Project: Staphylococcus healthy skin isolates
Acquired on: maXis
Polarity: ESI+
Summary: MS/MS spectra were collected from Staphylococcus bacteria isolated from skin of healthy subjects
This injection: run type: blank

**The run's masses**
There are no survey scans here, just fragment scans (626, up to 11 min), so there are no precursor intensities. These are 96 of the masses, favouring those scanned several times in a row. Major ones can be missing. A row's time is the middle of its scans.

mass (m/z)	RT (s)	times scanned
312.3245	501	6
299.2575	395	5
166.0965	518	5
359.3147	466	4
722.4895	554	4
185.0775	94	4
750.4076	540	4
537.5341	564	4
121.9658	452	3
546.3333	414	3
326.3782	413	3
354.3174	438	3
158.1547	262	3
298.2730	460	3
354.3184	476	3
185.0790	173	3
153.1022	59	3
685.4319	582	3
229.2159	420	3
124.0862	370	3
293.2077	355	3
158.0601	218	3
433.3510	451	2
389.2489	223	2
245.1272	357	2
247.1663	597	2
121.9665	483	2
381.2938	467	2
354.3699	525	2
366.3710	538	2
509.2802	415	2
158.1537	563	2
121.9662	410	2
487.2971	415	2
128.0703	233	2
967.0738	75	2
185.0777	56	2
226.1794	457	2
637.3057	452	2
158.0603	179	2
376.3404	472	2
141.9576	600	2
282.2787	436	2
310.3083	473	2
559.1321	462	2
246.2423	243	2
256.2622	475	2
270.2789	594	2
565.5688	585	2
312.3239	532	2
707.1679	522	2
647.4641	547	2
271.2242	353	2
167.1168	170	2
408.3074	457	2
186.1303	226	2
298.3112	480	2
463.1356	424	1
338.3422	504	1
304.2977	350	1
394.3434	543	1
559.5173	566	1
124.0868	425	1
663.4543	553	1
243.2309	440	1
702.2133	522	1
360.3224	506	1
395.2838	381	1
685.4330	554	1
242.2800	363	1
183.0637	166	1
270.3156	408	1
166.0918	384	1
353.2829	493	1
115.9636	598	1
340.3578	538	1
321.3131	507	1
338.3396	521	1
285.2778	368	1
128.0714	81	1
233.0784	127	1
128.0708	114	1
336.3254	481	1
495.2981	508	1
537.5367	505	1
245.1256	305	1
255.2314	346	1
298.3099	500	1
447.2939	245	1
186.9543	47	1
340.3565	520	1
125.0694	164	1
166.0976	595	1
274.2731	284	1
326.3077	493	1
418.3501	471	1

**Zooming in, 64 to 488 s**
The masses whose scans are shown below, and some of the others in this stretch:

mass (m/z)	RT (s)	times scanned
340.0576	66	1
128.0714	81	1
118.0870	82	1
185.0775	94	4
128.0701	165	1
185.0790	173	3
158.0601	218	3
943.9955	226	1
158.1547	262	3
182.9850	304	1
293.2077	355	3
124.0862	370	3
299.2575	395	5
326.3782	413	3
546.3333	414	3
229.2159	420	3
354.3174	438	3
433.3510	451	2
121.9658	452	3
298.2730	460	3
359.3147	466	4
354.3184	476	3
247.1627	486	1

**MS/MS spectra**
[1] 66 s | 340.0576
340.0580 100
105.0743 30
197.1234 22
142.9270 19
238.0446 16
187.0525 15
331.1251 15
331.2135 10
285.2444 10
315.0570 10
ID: Tentative formulas, best first: C16H19ClNOS2+ 0.18.

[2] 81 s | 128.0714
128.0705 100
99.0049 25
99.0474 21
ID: Tentative composition C6H10NO2+. Possibly formed in the source.

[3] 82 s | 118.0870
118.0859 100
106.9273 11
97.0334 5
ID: Tentative composition C5H12NO2+. Possibly formed in the source.

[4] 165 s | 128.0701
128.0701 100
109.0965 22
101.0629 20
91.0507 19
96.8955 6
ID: Tentative composition C6H10NO2+.

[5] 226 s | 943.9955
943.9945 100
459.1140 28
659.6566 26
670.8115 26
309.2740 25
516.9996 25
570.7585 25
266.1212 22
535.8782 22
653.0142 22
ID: No annotation.

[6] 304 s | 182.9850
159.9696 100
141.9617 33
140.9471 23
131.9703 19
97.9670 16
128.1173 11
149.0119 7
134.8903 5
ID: Likely inorganic or metal-containing ion. Confidence 0.80.

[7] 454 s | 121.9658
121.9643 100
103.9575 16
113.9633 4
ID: Likely inorganic or metal-containing ion. Confidence 0.80.

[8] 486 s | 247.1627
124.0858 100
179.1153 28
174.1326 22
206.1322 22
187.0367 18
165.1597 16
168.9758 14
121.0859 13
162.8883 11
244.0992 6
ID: Tentative composition C12H19N6+. A better scan would help confirm this. Confidence 0.77.
Assigned peaks:
  124.0858: C6H10N3+ (C6H9N3 lost)

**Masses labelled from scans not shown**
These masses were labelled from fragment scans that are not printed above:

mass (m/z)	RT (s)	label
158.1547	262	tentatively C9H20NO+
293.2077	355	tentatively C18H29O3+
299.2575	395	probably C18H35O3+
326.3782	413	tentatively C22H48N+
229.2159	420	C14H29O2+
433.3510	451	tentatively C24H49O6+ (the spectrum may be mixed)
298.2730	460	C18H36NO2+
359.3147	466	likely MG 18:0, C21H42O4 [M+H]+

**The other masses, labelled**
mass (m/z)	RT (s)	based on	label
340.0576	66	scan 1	unknown
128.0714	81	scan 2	tentatively C6H10NO2+
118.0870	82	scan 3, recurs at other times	tentatively C5H12NO2+ (perhaps background, or a peak's tail)
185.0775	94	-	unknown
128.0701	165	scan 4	tentatively C6H10NO2+
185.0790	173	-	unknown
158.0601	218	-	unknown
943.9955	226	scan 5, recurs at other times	unknown (perhaps background, or a peak's tail)
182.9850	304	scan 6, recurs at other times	probably an inorganic or metal-containing ion (perhaps background, or a peak's tail)
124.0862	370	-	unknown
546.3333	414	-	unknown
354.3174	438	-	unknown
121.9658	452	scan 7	probably an inorganic or metal-containing ion
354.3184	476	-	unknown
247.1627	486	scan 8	tentatively C12H19N6+